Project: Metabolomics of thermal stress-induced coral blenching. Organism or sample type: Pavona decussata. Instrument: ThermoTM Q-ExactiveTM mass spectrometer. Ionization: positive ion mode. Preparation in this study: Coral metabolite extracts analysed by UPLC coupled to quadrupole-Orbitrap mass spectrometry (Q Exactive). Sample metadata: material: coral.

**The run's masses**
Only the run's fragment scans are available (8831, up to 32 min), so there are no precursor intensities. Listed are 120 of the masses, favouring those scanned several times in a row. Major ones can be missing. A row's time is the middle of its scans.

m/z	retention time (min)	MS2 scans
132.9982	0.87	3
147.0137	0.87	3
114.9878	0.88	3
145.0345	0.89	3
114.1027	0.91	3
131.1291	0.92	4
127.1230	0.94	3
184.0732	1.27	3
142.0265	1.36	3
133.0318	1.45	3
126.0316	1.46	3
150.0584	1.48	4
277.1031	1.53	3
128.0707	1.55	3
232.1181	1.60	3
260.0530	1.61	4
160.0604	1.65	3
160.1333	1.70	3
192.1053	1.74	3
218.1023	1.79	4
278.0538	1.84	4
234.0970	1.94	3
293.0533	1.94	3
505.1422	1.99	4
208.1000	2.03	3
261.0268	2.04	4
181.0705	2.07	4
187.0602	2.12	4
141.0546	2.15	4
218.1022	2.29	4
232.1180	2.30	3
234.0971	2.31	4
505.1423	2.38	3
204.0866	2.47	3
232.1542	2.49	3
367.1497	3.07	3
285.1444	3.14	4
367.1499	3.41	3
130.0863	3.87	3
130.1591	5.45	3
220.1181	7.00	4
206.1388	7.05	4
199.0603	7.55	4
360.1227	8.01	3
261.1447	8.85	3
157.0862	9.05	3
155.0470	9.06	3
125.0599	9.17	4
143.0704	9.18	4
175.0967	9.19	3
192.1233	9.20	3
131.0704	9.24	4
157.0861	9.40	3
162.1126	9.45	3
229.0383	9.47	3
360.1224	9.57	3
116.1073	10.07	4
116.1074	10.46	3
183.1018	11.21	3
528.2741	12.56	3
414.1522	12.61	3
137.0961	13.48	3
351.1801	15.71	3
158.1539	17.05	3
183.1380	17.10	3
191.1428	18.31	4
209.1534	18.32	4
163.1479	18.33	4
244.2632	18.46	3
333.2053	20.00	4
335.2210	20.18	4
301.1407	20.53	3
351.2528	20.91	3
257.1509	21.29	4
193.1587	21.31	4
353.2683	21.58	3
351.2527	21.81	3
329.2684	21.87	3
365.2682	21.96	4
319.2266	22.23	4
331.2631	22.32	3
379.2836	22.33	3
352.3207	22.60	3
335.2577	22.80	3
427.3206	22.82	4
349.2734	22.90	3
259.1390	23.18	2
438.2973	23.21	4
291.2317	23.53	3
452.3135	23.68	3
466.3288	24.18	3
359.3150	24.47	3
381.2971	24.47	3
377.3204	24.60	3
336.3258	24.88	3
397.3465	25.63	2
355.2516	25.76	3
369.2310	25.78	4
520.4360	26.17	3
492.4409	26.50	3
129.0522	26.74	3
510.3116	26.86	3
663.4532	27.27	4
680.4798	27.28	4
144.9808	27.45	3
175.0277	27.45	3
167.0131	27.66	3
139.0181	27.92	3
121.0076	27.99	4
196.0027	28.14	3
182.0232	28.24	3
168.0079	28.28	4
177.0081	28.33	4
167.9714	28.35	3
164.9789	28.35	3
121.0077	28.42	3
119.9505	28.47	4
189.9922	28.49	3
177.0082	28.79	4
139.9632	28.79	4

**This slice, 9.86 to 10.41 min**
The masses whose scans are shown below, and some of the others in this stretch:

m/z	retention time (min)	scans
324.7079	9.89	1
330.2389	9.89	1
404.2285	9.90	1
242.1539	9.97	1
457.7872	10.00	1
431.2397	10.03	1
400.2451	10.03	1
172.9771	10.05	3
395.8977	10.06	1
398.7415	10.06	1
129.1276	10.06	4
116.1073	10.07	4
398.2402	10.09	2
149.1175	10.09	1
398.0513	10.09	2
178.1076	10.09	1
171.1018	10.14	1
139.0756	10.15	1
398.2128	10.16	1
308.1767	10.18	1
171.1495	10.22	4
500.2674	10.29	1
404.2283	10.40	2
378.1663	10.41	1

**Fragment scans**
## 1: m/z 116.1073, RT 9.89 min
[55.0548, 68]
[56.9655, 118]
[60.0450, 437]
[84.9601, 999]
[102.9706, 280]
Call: Losses from the precursor: C4H8 to 60.0450. Fragment formulas: 60.0450 C2H6NO+, 55.0548 C4H7+. Best ion formula, uncertain: C6H14NO+. Much of the strong signal is not assigned to this ion.

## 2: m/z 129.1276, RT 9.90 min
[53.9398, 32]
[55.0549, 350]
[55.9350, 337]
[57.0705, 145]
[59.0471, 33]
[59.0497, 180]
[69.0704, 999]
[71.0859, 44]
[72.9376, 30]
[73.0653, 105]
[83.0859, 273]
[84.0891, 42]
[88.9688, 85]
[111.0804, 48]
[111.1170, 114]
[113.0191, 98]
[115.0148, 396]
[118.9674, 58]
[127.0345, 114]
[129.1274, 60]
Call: Assigned product ions: 111.1170 C8H15+, 83.0859 C6H11+, 69.0704 C5H9+, 59.0497 C3H7O+, 57.0705 C4H9+, 55.0549 C4H7+. Likely formula C8H16O ([M+H]+, ion C8H17O+). Confidence 0.92.
Ranked candidates for C8H16O [M+H]+:
1-Octen-3-ol, C=CC(O)CCCCC 0.44
not listed 0.56

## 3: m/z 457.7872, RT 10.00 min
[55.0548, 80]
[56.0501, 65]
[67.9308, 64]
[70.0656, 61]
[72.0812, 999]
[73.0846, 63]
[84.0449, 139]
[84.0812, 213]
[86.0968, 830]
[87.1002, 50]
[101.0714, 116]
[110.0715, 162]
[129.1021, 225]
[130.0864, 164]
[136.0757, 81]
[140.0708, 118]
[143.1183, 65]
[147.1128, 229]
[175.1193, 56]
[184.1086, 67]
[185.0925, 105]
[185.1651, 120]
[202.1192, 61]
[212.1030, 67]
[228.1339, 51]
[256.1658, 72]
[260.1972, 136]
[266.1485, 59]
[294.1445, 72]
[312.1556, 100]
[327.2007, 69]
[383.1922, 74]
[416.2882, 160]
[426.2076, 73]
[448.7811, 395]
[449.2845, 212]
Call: By mass alone: 147.1128 C6H15N2O2+, 130.0864 C6H12NO2+, 86.0968 C5H12N+, 84.0812 C5H10N+, 72.0812 C4H10N+.

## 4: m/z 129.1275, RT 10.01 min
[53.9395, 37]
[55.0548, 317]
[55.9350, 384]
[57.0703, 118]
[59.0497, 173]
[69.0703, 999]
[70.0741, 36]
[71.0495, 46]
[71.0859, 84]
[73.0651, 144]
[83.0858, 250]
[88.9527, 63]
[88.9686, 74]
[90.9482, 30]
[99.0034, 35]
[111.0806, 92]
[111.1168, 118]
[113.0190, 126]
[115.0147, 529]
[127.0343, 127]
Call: Likely formula C8H16O ([M+H]+, ion C8H17O+). Confidence 0.93.
Ranked candidates for C8H16O [M+H]+:
1-Octen-3-ol, C=CC(O)CCCCC 0.44
not listed 0.56

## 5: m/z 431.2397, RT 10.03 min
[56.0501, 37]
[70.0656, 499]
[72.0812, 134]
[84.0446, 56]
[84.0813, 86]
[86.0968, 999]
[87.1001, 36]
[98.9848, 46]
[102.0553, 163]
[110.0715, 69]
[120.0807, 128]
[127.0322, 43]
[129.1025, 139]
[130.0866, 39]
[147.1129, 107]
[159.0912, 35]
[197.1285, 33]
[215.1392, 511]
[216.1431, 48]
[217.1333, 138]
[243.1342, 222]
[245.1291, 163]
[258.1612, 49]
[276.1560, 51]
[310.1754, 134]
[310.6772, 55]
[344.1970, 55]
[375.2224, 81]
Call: By mass alone: 129.1025 C6H13N2O+, 102.0553 C4H8NO2+, 86.0968 C5H12N+, 72.0812 C4H10N+, 70.0656 C4H8N+. Tentative formulas, best first: C21H31N6O4+ 0.11.

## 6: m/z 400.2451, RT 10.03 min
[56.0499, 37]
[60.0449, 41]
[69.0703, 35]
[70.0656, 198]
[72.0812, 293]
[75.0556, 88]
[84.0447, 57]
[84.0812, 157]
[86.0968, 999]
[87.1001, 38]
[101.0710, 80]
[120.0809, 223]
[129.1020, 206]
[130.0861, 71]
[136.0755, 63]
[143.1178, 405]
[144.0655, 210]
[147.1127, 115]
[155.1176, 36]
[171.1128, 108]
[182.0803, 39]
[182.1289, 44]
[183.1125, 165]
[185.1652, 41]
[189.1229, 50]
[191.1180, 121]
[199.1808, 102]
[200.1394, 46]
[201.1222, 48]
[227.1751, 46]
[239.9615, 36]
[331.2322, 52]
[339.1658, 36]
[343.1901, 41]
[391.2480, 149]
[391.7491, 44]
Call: By mass alone: 144.0655 C6H10NO3+, 143.1178 C7H15N2O+, 120.0809 C8H10N+, 86.0968 C5H12N+, 72.0812 C4H10N+. Tentative formulas, best first: C19H34N3O6+ 0.09.

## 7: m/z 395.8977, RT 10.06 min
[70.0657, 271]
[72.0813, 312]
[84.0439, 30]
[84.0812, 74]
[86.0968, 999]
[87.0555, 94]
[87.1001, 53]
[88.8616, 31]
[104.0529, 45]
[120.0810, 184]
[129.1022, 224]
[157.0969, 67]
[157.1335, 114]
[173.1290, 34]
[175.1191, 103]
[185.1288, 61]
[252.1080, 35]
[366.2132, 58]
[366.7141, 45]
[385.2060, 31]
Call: By mass alone: 129.1022 C6H13N2O+, 120.0810 C8H10N+, 86.0968 C5H12N+, 72.0813 C4H10N+, 70.0657 C4H8N+.

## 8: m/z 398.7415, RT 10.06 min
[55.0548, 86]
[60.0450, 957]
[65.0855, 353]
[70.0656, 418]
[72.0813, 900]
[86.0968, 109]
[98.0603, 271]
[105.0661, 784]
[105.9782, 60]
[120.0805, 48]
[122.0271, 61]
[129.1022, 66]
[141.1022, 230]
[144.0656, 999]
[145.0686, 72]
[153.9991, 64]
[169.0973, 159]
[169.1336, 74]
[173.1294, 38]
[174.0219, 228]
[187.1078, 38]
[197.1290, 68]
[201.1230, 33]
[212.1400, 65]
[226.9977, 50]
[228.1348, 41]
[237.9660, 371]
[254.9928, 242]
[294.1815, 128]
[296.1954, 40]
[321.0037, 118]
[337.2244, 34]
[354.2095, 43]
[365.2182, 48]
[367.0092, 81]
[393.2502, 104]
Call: By mass alone: 144.0656 C6H10NO3+, 105.0661 C3H9N2O2+, 72.0813 C4H10N+, 70.0656 C4H8N+, 60.0450 C2H6NO+.

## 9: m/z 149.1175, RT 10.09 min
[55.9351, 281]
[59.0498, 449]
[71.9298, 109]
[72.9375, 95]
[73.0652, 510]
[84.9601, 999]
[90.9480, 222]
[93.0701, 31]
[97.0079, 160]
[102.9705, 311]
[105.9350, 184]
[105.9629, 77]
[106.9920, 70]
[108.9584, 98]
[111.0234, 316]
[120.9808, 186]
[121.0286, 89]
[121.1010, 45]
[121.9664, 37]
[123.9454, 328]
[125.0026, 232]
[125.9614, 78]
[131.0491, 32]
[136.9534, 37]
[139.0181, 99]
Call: Assigned ions: 73.0652 C4H9O+, 59.0498 C3H7O+. Likely formula C7H16O3 ([M+H]+, ion C7H17O3+). Much of the strong signal is not assigned to this ion.

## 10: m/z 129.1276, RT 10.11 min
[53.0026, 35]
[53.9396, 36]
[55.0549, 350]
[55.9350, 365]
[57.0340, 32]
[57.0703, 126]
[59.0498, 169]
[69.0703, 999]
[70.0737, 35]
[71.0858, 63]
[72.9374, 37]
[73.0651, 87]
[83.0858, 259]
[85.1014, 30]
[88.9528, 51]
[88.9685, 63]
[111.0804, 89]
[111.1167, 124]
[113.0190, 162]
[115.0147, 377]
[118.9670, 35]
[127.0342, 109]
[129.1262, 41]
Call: Likely formula C8H16O ([M+H]+, ion C8H17O+). Confidence 0.92.
Ranked candidates for C8H16O [M+H]+:
1-Octen-3-ol, C=CC(O)CCCCC 0.44
not listed 0.56

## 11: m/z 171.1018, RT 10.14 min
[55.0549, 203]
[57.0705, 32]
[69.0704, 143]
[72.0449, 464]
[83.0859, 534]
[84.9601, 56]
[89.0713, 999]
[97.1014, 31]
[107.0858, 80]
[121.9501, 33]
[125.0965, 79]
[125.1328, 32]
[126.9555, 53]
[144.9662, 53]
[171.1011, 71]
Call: Composition C9H15O3+; not identified further.

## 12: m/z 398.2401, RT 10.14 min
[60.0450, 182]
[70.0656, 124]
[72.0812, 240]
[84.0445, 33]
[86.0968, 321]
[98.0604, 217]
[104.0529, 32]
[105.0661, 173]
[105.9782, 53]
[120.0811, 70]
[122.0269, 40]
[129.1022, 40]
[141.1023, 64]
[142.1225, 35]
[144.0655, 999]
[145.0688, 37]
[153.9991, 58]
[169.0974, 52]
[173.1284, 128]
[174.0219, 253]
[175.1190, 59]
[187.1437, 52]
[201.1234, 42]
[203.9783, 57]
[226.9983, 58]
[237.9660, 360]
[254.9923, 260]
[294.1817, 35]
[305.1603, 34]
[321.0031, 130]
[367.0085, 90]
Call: By mass alone: 144.0655 C6H10NO3+, 98.0604 C5H8NO+, 86.0968 C5H12N+, 72.0812 C4H10N+, 60.0450 C2H6NO+.

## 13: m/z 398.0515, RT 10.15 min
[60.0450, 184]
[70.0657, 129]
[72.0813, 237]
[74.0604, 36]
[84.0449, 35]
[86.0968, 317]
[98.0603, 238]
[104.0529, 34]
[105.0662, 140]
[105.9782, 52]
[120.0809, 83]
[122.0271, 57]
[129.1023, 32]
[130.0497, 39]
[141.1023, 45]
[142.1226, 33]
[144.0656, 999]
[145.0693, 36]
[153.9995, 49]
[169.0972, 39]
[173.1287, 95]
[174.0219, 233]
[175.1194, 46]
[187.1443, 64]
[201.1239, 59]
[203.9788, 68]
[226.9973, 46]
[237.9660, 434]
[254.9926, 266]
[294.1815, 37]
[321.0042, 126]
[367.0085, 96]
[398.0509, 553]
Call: By mass alone: 144.0656 C6H10NO3+, 98.0603 C5H8NO+, 86.0968 C5H12N+, 72.0813 C4H10N+, 60.0450 C2H6NO+. Tentative formulas, best first: C11H18N3O9P2+ 0.33.

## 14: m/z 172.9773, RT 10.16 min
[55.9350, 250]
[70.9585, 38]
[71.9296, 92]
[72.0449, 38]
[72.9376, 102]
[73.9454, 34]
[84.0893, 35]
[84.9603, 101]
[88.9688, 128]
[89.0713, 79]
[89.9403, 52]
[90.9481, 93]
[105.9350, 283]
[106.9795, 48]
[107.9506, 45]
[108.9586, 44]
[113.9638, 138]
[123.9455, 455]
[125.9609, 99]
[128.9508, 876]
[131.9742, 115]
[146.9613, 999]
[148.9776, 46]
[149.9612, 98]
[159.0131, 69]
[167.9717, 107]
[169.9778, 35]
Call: Likely inorganic or metal-containing ion. Confidence 0.80.

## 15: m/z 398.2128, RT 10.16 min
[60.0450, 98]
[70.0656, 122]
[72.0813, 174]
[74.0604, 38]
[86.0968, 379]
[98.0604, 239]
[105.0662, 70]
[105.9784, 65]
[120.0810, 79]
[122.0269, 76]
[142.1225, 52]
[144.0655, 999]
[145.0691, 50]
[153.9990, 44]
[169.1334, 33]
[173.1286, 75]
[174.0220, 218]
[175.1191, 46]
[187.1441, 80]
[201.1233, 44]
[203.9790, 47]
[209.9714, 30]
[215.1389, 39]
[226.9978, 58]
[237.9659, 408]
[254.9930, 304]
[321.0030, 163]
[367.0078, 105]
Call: By mass alone: 144.0655 C6H10NO3+, 98.0604 C5H8NO+, 86.0968 C5H12N+, 72.0813 C4H10N+, 70.0656 C4H8N+.

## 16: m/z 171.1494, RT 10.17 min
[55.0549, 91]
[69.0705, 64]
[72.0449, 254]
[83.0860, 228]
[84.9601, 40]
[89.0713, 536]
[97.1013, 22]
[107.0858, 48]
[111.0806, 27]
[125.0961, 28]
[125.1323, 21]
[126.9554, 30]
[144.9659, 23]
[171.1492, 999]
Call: Likely formula C9H18N2O ([M+H]+, ion C9H19N2O+). Confidence 0.91.
Ranked candidates for C9H18N2O [M+H]+:
3-Cyclohexyl-1,1-dimethylurea, CN(C)C(=O)NC1CCCCC1 0.49
not listed 0.51

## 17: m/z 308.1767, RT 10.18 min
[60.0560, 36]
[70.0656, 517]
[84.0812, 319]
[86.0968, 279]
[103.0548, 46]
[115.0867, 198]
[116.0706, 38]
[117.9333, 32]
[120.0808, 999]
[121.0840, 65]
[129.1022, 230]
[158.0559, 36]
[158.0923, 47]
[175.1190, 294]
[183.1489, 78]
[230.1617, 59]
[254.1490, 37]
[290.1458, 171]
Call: By mass alone: 129.1022 C6H13N2O+, 120.0808 C8H10N+, 86.0968 C5H12N+, 84.0812 C5H10N+, 70.0656 C4H8N+. Tentative formulas, best first: C19H22N3O+ 0.23; C17H27NO2P+ 0.09.

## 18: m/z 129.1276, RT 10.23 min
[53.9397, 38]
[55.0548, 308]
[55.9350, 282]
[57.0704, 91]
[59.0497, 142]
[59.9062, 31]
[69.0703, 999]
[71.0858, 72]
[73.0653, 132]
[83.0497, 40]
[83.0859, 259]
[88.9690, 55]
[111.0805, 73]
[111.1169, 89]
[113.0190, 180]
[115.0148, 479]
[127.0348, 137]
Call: Likely formula C8H16O ([M+H]+, ion C8H17O+). Confidence 0.93.
Ranked candidates for C8H16O [M+H]+:
1-Octen-3-ol, C=CC(O)CCCCC 0.44
not listed 0.56

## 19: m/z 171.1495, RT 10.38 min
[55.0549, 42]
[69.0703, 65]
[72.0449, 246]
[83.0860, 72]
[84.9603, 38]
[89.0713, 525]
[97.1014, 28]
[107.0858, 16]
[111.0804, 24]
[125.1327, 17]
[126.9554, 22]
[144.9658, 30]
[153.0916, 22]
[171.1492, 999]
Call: Likely formula C9H18N2O ([M+H]+, ion C9H19N2O+). Confidence 0.90.
Ranked candidates for C9H18N2O [M+H]+:
3-Cyclohexyl-1,1-dimethylurea, CN(C)C(=O)NC1CCCCC1 0.49
not listed 0.51

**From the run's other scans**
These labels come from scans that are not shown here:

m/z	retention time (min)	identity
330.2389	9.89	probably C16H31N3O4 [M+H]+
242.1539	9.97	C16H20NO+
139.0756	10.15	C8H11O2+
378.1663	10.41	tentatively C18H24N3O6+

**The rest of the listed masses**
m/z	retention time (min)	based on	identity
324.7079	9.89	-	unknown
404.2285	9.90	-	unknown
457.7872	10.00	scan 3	unknown
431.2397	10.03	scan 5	unknown
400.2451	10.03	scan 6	unknown
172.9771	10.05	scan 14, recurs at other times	probably an inorganic or metal-containing ion (perhaps background, or a peak's tail)
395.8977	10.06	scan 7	unknown
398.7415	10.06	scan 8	unknown
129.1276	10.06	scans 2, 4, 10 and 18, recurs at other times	probably C8H16O [M+H]+ (perhaps background, or a peak's tail)
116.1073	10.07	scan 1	tentatively C6H14NO+ (the spectrum may be mixed)
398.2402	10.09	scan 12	unknown
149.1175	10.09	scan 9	probably C7H16O3 [M+H]+ (the spectrum may be mixed)
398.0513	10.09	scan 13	unknown
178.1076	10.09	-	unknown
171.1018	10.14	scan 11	probably C9H15O3+
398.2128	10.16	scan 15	unknown
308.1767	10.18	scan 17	unknown
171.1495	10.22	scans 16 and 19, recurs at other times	probably C9H18N2O [M+H]+ (perhaps background, or a peak's tail)
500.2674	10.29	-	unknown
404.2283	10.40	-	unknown